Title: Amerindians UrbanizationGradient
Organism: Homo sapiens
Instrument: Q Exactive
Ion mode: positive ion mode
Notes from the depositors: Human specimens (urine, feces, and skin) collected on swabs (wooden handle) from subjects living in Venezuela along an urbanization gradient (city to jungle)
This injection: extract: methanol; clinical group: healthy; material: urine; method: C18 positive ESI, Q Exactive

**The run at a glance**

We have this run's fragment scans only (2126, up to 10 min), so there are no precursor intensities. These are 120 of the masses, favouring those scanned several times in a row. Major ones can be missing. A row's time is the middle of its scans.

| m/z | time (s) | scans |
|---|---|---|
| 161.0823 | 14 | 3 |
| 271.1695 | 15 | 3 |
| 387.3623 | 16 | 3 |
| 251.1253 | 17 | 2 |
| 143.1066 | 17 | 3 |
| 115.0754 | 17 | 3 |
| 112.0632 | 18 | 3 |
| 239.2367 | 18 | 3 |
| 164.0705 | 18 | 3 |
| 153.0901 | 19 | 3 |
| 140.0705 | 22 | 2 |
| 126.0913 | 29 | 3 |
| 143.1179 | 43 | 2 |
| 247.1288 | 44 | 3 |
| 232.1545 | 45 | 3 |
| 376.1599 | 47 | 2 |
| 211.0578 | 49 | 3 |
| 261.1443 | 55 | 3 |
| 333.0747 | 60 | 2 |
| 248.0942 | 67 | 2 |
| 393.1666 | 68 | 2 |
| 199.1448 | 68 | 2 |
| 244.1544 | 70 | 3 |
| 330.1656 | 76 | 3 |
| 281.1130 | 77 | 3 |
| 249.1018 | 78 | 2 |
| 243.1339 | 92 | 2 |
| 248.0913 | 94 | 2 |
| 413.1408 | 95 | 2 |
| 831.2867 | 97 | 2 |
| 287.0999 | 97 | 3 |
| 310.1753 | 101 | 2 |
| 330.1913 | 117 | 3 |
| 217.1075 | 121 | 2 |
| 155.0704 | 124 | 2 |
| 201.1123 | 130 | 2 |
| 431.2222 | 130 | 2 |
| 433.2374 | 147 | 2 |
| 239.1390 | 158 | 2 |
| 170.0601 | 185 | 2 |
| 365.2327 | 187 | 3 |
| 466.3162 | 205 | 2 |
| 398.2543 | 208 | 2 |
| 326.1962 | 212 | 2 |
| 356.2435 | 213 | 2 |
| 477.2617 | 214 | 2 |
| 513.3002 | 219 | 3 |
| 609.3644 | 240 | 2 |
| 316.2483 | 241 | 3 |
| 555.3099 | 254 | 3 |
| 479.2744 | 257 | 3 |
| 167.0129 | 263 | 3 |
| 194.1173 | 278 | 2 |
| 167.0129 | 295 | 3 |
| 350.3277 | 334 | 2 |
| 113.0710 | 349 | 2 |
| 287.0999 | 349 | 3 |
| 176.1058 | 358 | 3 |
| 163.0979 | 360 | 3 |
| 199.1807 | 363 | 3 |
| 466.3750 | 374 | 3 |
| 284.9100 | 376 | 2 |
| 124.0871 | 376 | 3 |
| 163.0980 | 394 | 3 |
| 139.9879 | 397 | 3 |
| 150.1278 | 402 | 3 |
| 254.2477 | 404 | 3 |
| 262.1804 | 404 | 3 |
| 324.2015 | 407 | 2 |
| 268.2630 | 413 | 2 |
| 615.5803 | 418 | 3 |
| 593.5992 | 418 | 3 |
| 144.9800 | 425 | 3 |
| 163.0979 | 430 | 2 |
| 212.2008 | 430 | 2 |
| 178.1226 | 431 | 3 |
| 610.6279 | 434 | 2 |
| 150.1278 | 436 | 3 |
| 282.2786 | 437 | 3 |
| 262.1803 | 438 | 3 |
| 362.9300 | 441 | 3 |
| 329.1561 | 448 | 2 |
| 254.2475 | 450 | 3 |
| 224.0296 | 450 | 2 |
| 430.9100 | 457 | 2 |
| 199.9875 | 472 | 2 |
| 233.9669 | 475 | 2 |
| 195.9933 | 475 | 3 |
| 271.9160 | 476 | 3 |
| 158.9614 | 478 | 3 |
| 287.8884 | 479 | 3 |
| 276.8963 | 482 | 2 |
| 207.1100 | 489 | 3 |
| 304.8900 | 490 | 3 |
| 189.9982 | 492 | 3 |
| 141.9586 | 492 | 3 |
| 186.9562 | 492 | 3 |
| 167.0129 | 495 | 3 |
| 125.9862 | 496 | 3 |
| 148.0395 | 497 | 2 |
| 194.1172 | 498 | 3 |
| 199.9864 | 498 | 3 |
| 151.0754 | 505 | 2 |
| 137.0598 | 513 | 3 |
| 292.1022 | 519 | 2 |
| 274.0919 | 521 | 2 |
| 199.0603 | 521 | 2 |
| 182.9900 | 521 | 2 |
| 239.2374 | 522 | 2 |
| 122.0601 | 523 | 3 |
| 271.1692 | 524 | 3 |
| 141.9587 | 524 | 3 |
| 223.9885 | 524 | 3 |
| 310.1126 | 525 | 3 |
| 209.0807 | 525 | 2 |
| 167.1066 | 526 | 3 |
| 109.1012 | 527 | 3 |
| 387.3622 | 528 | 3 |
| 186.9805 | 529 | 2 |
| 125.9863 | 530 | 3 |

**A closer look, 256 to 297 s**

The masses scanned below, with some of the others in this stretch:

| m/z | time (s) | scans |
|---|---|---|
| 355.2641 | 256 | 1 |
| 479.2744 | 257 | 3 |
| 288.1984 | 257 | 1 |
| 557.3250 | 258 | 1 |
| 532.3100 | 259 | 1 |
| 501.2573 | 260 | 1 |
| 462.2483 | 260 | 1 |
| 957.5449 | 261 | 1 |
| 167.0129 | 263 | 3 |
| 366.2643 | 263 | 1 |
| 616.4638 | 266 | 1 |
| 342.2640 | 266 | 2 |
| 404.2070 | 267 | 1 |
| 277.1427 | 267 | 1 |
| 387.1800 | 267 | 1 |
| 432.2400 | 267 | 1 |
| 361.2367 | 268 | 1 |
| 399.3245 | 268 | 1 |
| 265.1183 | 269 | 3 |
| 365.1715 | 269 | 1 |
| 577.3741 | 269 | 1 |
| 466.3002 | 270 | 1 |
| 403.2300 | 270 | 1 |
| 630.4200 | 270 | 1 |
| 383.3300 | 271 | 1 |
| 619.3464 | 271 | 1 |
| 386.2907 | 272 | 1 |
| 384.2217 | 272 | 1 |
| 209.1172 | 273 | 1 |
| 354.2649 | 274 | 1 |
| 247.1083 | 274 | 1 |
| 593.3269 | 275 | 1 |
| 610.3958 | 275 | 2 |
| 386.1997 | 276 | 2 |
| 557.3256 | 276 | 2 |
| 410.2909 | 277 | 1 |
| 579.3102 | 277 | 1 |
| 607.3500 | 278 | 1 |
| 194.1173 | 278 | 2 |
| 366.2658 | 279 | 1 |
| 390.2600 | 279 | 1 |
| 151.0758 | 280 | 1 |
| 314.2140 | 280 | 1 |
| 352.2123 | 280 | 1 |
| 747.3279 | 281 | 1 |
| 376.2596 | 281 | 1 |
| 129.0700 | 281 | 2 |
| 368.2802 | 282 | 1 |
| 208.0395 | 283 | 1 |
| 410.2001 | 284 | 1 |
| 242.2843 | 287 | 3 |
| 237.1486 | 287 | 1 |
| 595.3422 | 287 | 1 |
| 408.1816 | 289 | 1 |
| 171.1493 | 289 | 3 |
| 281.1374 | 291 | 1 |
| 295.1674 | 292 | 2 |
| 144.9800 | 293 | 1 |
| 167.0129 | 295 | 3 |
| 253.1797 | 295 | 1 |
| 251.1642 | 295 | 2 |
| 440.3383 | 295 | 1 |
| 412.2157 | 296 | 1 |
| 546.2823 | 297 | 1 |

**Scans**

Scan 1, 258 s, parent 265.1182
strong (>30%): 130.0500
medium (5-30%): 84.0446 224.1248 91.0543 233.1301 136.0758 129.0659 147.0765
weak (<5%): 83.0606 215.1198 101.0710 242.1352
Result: Level 2: Phenylacetylglutamine | C13H16N2O4 | [M+H]+ | NC(=O)CCC(NC(=O)Cc1ccccc1)C(=O)O. (Organic acids and derivatives > Carboxylic acids and derivatives).
Peak assignments: m/z 83.0606 C4H7N2+ (C9H10O4 lost); m/z 84.0446 C4H6NO+ (C9H11NO3 lost); m/z 91.0543 C7H7+ benzyl/tropylium; m/z 101.0710 C4H9N2O+ (C9H8O3 lost); m/z 129.0659 C5H9N2O2+ (C8H8O2 lost); m/z 130.0500 C5H8NO3+ from *C(CCC(N)=O)C(=O)O; m/z 136.0758 C8H10NO+ from *NC(=O)Cc1ccccc1; m/z 147.0765 C5H11N2O3+ from *NC(CCC(N)=O)C(=O)O

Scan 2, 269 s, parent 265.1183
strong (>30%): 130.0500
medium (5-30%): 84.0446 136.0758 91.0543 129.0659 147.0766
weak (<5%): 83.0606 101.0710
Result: Phenylacetylglutamine, C13H16N2O4, [M+H]+, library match (level 2). SMILES NC(=O)CCC(NC(=O)Cc1ccccc1)C(=O)O.
Peak assignments: m/z 83.0606 C4H7N2+ (C9H10O4 lost); m/z 84.0446 C4H6NO+ (C9H11NO3 lost); m/z 91.0543 C7H7+ benzyl/tropylium; m/z 101.0710 C4H9N2O+ (C9H8O3 lost); m/z 129.0659 C5H9N2O2+ (C8H8O2 lost); m/z 130.0500 C5H8NO3+ from *C(CCC(N)=O)C(=O)O; m/z 136.0758 C8H10NO+ from *NC(=O)Cc1ccccc1; m/z 147.0766 C5H11N2O3+ from *NC(CCC(N)=O)C(=O)O

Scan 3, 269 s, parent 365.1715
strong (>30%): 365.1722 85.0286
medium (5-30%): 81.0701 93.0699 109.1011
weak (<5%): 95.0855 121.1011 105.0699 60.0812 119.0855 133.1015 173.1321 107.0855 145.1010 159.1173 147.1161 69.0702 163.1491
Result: By mass alone: 173.1321 C13H17+, 163.1491 C12H19+, 159.1173 C12H15+, 145.1010 C11H13+, 133.1015 C10H13+, 121.1011 C9H13+, 119.0855 C9H11+, 109.1011 C8H13+, 107.0855 C8H11+, 105.0699 C8H9+, 95.0855 C7H11+, 93.0699 C7H9+, 85.0286 C4H5O2+, 81.0701 C6H9+, 69.0702 C5H9+, 60.0812 C3H10N+. Commonly read as 85.0286 (the acylcarnitine marker), though other structures fit. Formula candidates: C18H25N2O6+, score 0.17.

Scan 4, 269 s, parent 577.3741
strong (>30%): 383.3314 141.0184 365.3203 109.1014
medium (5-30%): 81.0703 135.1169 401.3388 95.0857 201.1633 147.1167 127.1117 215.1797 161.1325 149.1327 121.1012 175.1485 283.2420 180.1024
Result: Best ion formula, uncertain: C33H53O8+. Likely class: Steroids and steroid derivatives.
Peak assignments: m/z 81.0703 C6H9+; m/z 95.0857 C7H11+; m/z 109.1014 C8H13+; m/z 121.1012 C9H13+; m/z 127.1117 C8H15O+; m/z 135.1169 C10H15+; m/z 141.0184 C6H5O4+; m/z 147.1167 C11H15+; m/z 149.1327 C11H17+; m/z 161.1325 C12H17+; m/z 175.1485 C13H19+; m/z 201.1633 C15H21+; m/z 215.1797 C16H23+; m/z 283.2420 C21H31+; m/z 365.3203 C27H41+; m/z 383.3314 C27H43O+ (C6H10O7 lost)

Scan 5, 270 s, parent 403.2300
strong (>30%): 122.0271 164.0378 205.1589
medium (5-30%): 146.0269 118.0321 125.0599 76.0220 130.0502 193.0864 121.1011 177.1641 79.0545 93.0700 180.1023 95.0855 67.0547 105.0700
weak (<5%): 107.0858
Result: By mass alone: 130.0502 C5H8NO3+, 121.1011 C9H13+, 105.0700 C8H9+, 95.0855 C7H11+, 93.0700 C7H9+, 79.0545 C6H7+, 67.0547 C5H7+.

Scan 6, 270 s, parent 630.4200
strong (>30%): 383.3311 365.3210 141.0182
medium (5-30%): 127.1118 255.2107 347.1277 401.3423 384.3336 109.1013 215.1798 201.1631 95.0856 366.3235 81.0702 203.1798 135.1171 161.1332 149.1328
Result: Best ion formula, uncertain: C33H60NO10+. Another ion of the same compound would help confirm this.

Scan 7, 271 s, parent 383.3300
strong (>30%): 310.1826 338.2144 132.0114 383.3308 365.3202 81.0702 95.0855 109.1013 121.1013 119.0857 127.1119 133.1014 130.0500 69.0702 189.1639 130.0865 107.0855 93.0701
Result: The ion is C27H43O+. Likely class: Steroids and steroid derivatives. Possibly formed in the source.
Peak assignments: m/z 69.0702 C5H9+; m/z 81.0702 C6H9+; m/z 93.0701 C7H9+; m/z 95.0855 C7H11+; m/z 107.0855 C8H11+; m/z 109.1013 C8H13+; m/z 119.0857 C9H11+; m/z 121.1013 C9H13+; m/z 127.1119 C8H15O+; m/z 133.1014 C10H13+; m/z 189.1639 C14H21+ (C13H22O lost); m/z 365.3202 C27H41+ (H2O lost); m/z 383.3308 C27H43O+ (precursor)

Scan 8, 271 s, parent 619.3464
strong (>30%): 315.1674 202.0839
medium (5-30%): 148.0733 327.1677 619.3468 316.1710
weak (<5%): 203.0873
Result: [M+Na]+ of C33H48N4O6, probably Stercobilinogen, CCC1C(=O)NC(Cc2[nH]c(Cc3[nH]c(CC4NC(=O)C(C)C4CC)c(C)c3CCC(=O)O)c(CCC(=O)O)c2C)C1C.
Peak assignments: m/z 148.0733 C7H11NNaO+; m/z 202.0839 C10H13NNaO2+; m/z 619.3468 C33H48N4NaO6+ (precursor)
Possible structures for C33H48N4O6 [M+Na]+ (probability): Stercobilinogen, CCC1C(=O)NC(Cc2[nH]c(Cc3[nH]c(CC4NC(=O)C(C)C4CC)c(C)c3CCC(=O)O)c(CCC(=O)O)c2C)C1C (0.77); other (0.23)

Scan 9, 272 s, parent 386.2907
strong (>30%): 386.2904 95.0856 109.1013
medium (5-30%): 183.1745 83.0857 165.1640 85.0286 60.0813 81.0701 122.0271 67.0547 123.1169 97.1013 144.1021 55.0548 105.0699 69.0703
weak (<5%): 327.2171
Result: Ion C21H40NO5+, likely [M+H]+ of C21H39NO5; structure open.
Peak assignments: m/z 55.0548 C4H7+; m/z 60.0813 C3H10N+; m/z 67.0547 C5H7+; m/z 69.0703 C5H9+; m/z 81.0701 C6H9+; m/z 83.0857 C6H11+; m/z 85.0286 C4H5O2+; m/z 95.0856 C7H11+; m/z 97.1013 C7H13+; m/z 105.0699 C8H9+; m/z 109.1013 C8H13+; m/z 123.1169 C9H15+; m/z 144.1021 C7H14NO2+; m/z 165.1640 C12H21+; m/z 183.1745 C12H23O+; m/z 327.2171 C18H31O5+ (C3H9N lost); m/z 386.2904 C21H40NO5+ (precursor)

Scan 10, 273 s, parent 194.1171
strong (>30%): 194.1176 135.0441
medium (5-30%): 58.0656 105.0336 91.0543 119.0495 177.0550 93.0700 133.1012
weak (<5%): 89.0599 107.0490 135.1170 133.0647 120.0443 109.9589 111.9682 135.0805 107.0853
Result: Best ion formula, uncertain: C11H16NO2+.
Peak assignments: m/z 58.0656 C3H8N+ (C8H8O2 lost); m/z 91.0543 C7H7+ (C4H9NO2 lost); m/z 93.0700 C7H9+ (C4H7NO2 lost); m/z 105.0336 C7H5O+ (C4H11NO lost); m/z 107.0490 C7H7O+ (C4H9NO lost); m/z 107.0853 C8H11+ (C3H5NO2 lost); m/z 119.0495 C8H7O+ (C3H9NO lost); m/z 120.0443 C7H6NO+ (C4H10O lost); m/z 133.0647 C9H9O+ (C2H7NO lost); m/z 133.1012 C10H13+ (CH3NO2 lost); m/z 135.0441 C8H7O2+ (C3H9N lost); m/z 135.0805 C9H11O+ (C2H5NO lost); m/z 135.1170 C10H15+ (CHNO2 lost); m/z 194.1176 C11H16NO2+ (precursor)

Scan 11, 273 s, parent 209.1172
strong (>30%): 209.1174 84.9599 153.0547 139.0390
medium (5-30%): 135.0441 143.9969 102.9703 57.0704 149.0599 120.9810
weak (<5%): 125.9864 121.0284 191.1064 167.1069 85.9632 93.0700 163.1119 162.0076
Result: The ion is C12H17O3+.
Peak assignments: m/z 57.0704 C4H9+ (C8H8O3 lost); m/z 93.0700 C7H9+ (C5H8O3 lost); m/z 121.0284 C7H5O2+ (C5H12O lost); m/z 135.0441 C8H7O2+ (C4H10O lost); m/z 139.0390 C7H7O3+ (C5H10 lost); m/z 149.0599 C9H9O2+ (C3H8O lost); m/z 153.0547 C8H9O3+ (C4H8 lost); m/z 163.1119 C11H15O+ (CH2O2 lost); m/z 167.1069 C10H15O2+ (C2H2O lost); m/z 191.1064 C12H15O2+ (H2O lost); m/z 209.1174 C12H17O3+ (precursor)
Possible structures for C12H16O3 [M+H]+ (probability): 1-(2,4-dihydroxyphenyl)-3-methylpentan-1-one, CCC(C)CC(=O)c1ccc(O)cc1O (0.10); 1-(2,4-dihydroxyphenyl)-3,3-dimethylbutan-1-one, CC(C)(C)CC(=O)c1ccc(O)cc1O (0.03); other (0.87)

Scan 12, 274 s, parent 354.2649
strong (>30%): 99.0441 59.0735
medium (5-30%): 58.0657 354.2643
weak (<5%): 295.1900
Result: Best ion formula, uncertain: C20H36NO4+.
Peak assignments: m/z 58.0657 C3H8N+; m/z 99.0441 C5H7O2+; m/z 354.2643 C20H36NO4+ (precursor)

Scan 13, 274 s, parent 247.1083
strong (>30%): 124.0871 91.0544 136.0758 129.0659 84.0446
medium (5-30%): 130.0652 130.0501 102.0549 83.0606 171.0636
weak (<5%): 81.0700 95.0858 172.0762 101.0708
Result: [M+H]+ of C13H14N2O3, probably Antineoplaston A10, O=C1CCC(NC(=O)Cc2ccccc2)C(=O)N1. Likely class: Carboxylic acids and derivatives.
Peak assignments: m/z 81.0700 C6H9+ (C7H6N2O3 lost); m/z 83.0606 C4H7N2+ (C9H8O3 lost); m/z 84.0446 C4H6NO+ (C9H9NO2 lost); m/z 91.0544 C7H7+ benzyl/tropylium; m/z 95.0858 C7H11+ (C6H4N2O3 lost); m/z 102.0549 C4H8NO2+ (C9H7NO lost); m/z 129.0659 C5H9N2O2+ from *NC1CCC(=O)NC1=O; m/z 130.0501 C5H8NO3+ (C8H7N lost); m/z 130.0652 C9H8N+ (C4H7NO3 lost); m/z 136.0758 C8H10NO+ from *NC(=O)Cc1ccccc1
Possible structures (probability): Antineoplaston A10, O=C1CCC(NC(=O)Cc2ccccc2)C(=O)N1 as [M+H]+ (0.77); Phenylacetylglutamine, NC(=O)CCC(NC(=O)Cc1ccccc1)C(=O)O as [M+H-H2O]+ (0.14); other (0.09)

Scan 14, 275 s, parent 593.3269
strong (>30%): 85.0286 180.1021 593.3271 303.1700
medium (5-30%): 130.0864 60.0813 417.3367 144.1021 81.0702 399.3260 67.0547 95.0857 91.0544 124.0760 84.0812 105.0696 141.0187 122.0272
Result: By mass alone: 124.0760 C7H10NO+, 105.0696 C8H9+, 95.0857 C7H11+, 91.0544 C7H7+, 85.0286 C4H5O2+, 84.0812 C5H10N+, 81.0702 C6H9+, 67.0547 C5H7+, 60.0813 C3H10N+. Commonly read as 85.0286 (the acylcarnitine marker), though other structures fit.

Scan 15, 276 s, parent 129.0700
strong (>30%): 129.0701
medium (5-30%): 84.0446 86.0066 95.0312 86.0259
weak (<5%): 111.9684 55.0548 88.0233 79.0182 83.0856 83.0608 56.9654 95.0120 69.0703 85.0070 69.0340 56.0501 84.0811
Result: Best ion formula, uncertain: C10H9+.

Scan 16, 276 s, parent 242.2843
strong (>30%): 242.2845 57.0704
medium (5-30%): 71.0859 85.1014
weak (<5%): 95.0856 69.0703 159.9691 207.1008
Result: The ion is C16H36N+.
Peak assignments: m/z 57.0704 C4H9+ (C12H27N lost); m/z 69.0703 C5H9+; m/z 71.0859 C5H11+ (C11H25N lost); m/z 85.1014 C6H13+ (C10H23N lost); m/z 242.2845 C16H36N+ (precursor)

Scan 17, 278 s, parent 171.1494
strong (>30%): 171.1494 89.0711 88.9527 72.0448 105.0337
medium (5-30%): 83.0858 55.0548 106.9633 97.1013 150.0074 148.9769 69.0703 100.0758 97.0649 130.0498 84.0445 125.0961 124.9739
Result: Ion C9H19N2O+, likely [M+H]+ of C9H18N2O; structure open.
Peak assignments: m/z 55.0548 C4H7+ (C5H12N2O lost); m/z 69.0703 C5H9+ (C4H10N2O lost); m/z 72.0448 C3H6NO+ (C6H13N lost); m/z 83.0858 C6H11+ (C3H8N2O lost); m/z 84.0445 C4H6NO+ (C5H13N lost); m/z 89.0711 C3H9N2O+ (C6H10 lost); m/z 97.0649 C6H9O+ (C3H10N2 lost); m/z 97.1013 C7H13+ (C2H6N2O lost); m/z 100.0758 C5H10NO+ (C4H9N lost); m/z 125.0961 C8H13O+ (CH6N2 lost); m/z 171.1494 C9H19N2O+ (precursor)

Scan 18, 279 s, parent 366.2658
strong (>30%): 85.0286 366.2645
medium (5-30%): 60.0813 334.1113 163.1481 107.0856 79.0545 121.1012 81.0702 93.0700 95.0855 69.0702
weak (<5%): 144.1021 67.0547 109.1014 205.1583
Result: Lipid: CAR 14:3 (C21H35NO4, [M+H]+).
Peak assignments: m/z 60.0813 C3H10N+; m/z 69.0702 C5H9+; m/z 79.0545 C6H7+; m/z 81.0702 C6H9+; m/z 85.0286 C4H5O2+; m/z 93.0700 C7H9+; m/z 95.0855 C7H11+; m/z 107.0856 C8H11+; m/z 121.1012 C9H13+; m/z 163.1481 C12H19+; m/z 366.2645 C21H36NO4+ (precursor)

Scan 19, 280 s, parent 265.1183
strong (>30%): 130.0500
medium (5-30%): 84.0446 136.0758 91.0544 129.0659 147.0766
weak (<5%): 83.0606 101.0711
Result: Putatively Phenylacetylglutamine (C13H16N2O4, [M+H]+): NC(=O)CCC(NC(=O)Cc1ccccc1)C(=O)O No standard was run, so an isomer is possible. Class: Organic acids and derivatives > Carboxylic acids and derivatives.
Peak assignments: m/z 83.0606 C4H7N2+ (C9H10O4 lost); m/z 84.0446 C4H6NO+ (C9H11NO3 lost); m/z 91.0544 C7H7+ benzyl/tropylium; m/z 101.0711 C4H9N2O+ (C9H8O3 lost); m/z 129.0659 C5H9N2O2+ (C8H8O2 lost); m/z 130.0500 C5H8NO3+ from *C(CCC(N)=O)C(=O)O; m/z 136.0758 C8H10NO+ from *NC(=O)Cc1ccccc1; m/z 147.0766 C5H11N2O3+ from *NC(CCC(N)=O)C(=O)O

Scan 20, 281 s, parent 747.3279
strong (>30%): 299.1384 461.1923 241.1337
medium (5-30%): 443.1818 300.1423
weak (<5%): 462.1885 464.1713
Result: Tentatively C=CC1=C(C)C(=Cc2[nH]c(Cc3[nH]c(C=C4NC(=O)C(C)=C4C=C)c(C)c3CCC(=O)OCC3OC(O)C(O)C(O)C3O)c(CCC(=O)O)c2C)NC1=O or a related isomer (C39H46N4O11, [M+H]+).
Peak assignments: m/z 241.1337 C15H17N2O+; m/z 299.1384 C17H19N2O3+; m/z 443.1818 C23H27N2O7+; m/z 461.1923 C23H29N2O8+
Possible structures for C39H46N4O11 [M+H]+ (probability): C=CC1=C(C)C(=Cc2[nH]c(Cc3[nH]c(C=C4NC(=O)C(C)=C4C=C)c(C)c3CCC(=O)OCC3OC(O)C(O)C(O)C3O)c(CCC(=O)O)c2C)NC1=O (0.08); C=CC1=C(C)C(=Cc2[nH]c(Cc3[nH]c(C=C4NC(=O)C(C)=C4C=C)c(C)c3CCC(=O)O)c(CCC(=O)OC3OC(CO)C(O)C(O)C3O)c2C)NC1=O (0.08); C=CC1=C(C)C(=Cc2[nH]c(Cc3[nH]c(C=C4NC(=O)C(C)=C4C=C)c(C)c3CCC(=O)O)c(CCC(=O)OC3C(O)OC(CO)C(O)C3O)c2C)NC1=O (in silico) (0.03); other (0.81)

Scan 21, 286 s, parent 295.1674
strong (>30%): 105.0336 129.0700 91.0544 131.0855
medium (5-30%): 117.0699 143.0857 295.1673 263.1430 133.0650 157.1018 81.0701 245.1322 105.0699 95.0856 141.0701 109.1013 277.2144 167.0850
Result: The ion is C20H23O2+.
Peak assignments: m/z 81.0701 C6H9+; m/z 91.0544 C7H7+; m/z 95.0856 C7H11+; m/z 105.0336 C7H5O+ (C13H18O lost); m/z 105.0699 C8H9+ (C12H14O2 lost); m/z 109.1013 C8H13+ (C12H10O2 lost); m/z 117.0699 C9H9+ (C11H14O2 lost); m/z 129.0700 C10H9+ (C10H14O2 lost); m/z 131.0855 C10H11+ (C10H12O2 lost); m/z 133.0650 C9H9O+ (C11H14O lost); m/z 141.0701 C11H9+ (C9H14O2 lost); m/z 143.0857 C11H11+ (C9H12O2 lost); m/z 157.1018 C12H13+ (C8H10O2 lost); m/z 167.0850 C13H11+ (C7H12O2 lost); m/z 245.1322 C19H17+; m/z 263.1430 C19H19O+ (CH4O lost); m/z 295.1673 C20H23O2+ (precursor)

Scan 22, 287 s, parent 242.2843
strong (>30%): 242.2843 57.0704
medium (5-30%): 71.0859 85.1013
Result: The ion is C16H36N+. Likely class: Organonitrogen compounds.
Peak assignments: m/z 57.0704 C4H9+ (C12H27N lost); m/z 71.0859 C5H11+ (C11H25N lost); m/z 85.1013 C6H13+ (C10H23N lost); m/z 242.2843 C16H36N+ (precursor)

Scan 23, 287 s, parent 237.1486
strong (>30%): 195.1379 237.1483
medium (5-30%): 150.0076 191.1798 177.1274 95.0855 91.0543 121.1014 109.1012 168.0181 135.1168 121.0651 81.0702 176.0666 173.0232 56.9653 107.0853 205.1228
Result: The ion is C14H21O3+.
Peak assignments: m/z 81.0702 C6H9+ (C8H12O3 lost); m/z 91.0543 C7H7+ (C7H14O3 lost); m/z 95.0855 C7H11+ (C7H10O3 lost); m/z 107.0853 C8H11+ (C6H10O3 lost); m/z 109.1012 C8H13+ (C6H8O3 lost); m/z 121.0651 C8H9O+ (C6H12O2 lost); m/z 121.1014 C9H13+ (C5H8O3 lost); m/z 135.1168 C10H15+ (C4H6O3 lost); m/z 177.1274 C12H17O+ (C2H4O2 lost); m/z 195.1379 C12H19O2+ (C2H2O lost); m/z 205.1228 C13H17O2+ (CH4O lost); m/z 237.1483 C14H21O3+ (precursor)

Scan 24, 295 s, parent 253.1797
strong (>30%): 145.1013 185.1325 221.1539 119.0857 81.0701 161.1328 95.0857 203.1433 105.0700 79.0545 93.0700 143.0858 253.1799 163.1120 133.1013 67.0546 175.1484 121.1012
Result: Ion C15H25O3+, likely [M+H]+ of C15H24O3; structure open.
Peak assignments: m/z 67.0546 C5H7+ (C10H18O3 lost); m/z 79.0545 C6H7+ (C9H18O3 lost); m/z 81.0701 C6H9+ (C9H16O3 lost); m/z 93.0700 C7H9+ (C8H16O3 lost); m/z 95.0857 C7H11+ (C8H14O3 lost); m/z 105.0700 C8H9+ (C7H16O3 lost); m/z 119.0857 C9H11+ (C6H14O3 lost); m/z 121.1012 C9H13+ (C6H12O3 lost); m/z 133.1013 C10H13+ (C5H12O3 lost); m/z 161.1328 C12H17+ (C3H8O3 lost); m/z 163.1120 C11H15O+ (C4H10O2 lost); m/z 175.1484 C13H19+ (C2H6O3 lost); m/z 185.1325 C14H17+; m/z 203.1433 C14H19O+; m/z 221.1539 C14H21O2+ (CH4O lost); m/z 253.1799 C15H25O3+ (precursor)

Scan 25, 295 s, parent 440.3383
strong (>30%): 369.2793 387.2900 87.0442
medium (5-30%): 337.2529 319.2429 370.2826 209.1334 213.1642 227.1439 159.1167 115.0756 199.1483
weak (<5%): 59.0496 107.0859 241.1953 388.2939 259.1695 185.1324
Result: Level 3: C25H42O5 | [M+NH4]+ | Cholic Acid, Methyl Ester or isomer | COC(=O)CCC(C)C1CCC2C3C(O)CC4CC(O)CCC4(C)C3CC(O)C12C. Class: Lipids and lipid-like molecules > Steroids and steroid derivatives.
Peak assignments: m/z 115.0756 C6H11O2+; m/z 159.1167 C12H15+; m/z 199.1483 C15H19+; m/z 209.1334 C16H17+; m/z 213.1642 C16H21+; m/z 241.1953 C18H25+; m/z 337.2529 C24H33O+; m/z 369.2793 C25H37O2+; m/z 387.2900 C25H39O3+ (2 H2O + NH3 lost)

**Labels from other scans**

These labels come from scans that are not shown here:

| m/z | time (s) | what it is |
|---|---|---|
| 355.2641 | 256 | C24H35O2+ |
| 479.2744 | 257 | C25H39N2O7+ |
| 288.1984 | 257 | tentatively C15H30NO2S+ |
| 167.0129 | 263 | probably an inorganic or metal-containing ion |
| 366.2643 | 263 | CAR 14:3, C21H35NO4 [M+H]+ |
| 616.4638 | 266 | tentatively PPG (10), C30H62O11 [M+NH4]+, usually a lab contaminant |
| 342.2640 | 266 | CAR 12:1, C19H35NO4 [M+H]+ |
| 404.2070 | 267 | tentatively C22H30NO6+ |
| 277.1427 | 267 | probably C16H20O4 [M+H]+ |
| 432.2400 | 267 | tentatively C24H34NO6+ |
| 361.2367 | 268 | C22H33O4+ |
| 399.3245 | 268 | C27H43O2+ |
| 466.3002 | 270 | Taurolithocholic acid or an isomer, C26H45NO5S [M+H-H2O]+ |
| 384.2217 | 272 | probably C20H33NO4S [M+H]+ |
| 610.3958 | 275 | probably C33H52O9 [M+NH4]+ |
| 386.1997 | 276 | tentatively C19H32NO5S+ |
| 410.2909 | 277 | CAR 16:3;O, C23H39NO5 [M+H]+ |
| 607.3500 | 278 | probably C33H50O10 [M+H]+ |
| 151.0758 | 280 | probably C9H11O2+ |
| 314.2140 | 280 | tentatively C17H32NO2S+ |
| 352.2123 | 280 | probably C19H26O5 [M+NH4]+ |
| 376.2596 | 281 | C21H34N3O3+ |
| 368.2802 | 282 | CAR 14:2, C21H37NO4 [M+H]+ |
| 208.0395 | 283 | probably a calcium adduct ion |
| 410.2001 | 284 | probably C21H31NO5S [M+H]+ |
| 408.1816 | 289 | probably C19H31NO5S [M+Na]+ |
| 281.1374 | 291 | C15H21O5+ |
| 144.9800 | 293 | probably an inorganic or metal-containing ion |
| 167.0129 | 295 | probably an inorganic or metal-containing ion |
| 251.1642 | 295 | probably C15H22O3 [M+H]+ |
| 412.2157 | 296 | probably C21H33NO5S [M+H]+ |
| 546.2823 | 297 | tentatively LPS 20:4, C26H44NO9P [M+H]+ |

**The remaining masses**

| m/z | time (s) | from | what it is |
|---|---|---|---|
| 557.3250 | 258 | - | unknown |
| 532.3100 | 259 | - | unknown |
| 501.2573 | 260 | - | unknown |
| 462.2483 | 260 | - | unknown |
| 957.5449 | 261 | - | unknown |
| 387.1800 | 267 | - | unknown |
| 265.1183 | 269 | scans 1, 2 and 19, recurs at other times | putatively Phenylacetylglutamine, C13H16N2O4 [M+H]+ (perhaps background, or a peak's tail) |
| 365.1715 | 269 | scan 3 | unknown |
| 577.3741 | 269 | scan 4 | tentatively C33H53O8+ |
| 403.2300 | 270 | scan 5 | unknown |
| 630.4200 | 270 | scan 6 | tentatively C33H60NO10+ |
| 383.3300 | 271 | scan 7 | C27H43O+ |
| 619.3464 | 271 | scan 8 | likely Stercobilinogen, C33H48N4O6 [M+Na]+ |
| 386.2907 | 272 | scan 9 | probably C21H39NO5 [M+H]+ |
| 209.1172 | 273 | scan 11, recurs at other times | C12H17O3+ (perhaps background, or a peak's tail) |
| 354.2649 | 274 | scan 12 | tentatively C20H36NO4+ |
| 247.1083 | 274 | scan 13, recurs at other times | likely Antineoplaston A10, C13H14N2O3 [M+H]+ (perhaps background, or a peak's tail) |
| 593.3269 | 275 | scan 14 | unknown |
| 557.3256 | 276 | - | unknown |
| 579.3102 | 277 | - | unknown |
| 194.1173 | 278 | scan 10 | tentatively C11H16NO2+ |
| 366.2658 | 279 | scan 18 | CAR 14:3, C21H35NO4 [M+H]+ |
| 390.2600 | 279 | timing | probably [M+Na]+ of the molecule that gives 368.2802 (CAR 14:2) |
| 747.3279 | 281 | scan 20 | tentatively C=CC1=C(C)C(=Cc2[nH]c(Cc3[nH]c(C=C4NC(=O)C(C)=C4C=C)c(C)c3CCC(=O)OCC3OC(O)C(O)C(O)C3O)c(CCC(=O)O)c2C)NC1=O or an isomer, C39H46N4O11 [M+H]+ |
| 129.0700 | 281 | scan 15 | tentatively C10H9+ |
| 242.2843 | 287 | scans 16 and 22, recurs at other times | C16H36N+ (perhaps background, or a peak's tail) |
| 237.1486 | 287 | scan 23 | C14H21O3+ |
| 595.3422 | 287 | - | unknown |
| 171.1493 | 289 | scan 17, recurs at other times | probably C9H18N2O [M+H]+ (perhaps background, or a peak's tail) |
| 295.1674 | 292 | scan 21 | C20H23O2+ |
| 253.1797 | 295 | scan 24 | probably C15H24O3 [M+H]+ |
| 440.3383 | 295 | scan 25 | tentatively Cholic Acid, Methyl Ester or an isomer, C25H42O5 [M+NH4]+ |

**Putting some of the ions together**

- At 282 s, 2 masses probably come from one molecule, CAR 14:2 (C21H37NO4): 368.2802 [M+H]+ and 390.2600 [M+Na]+.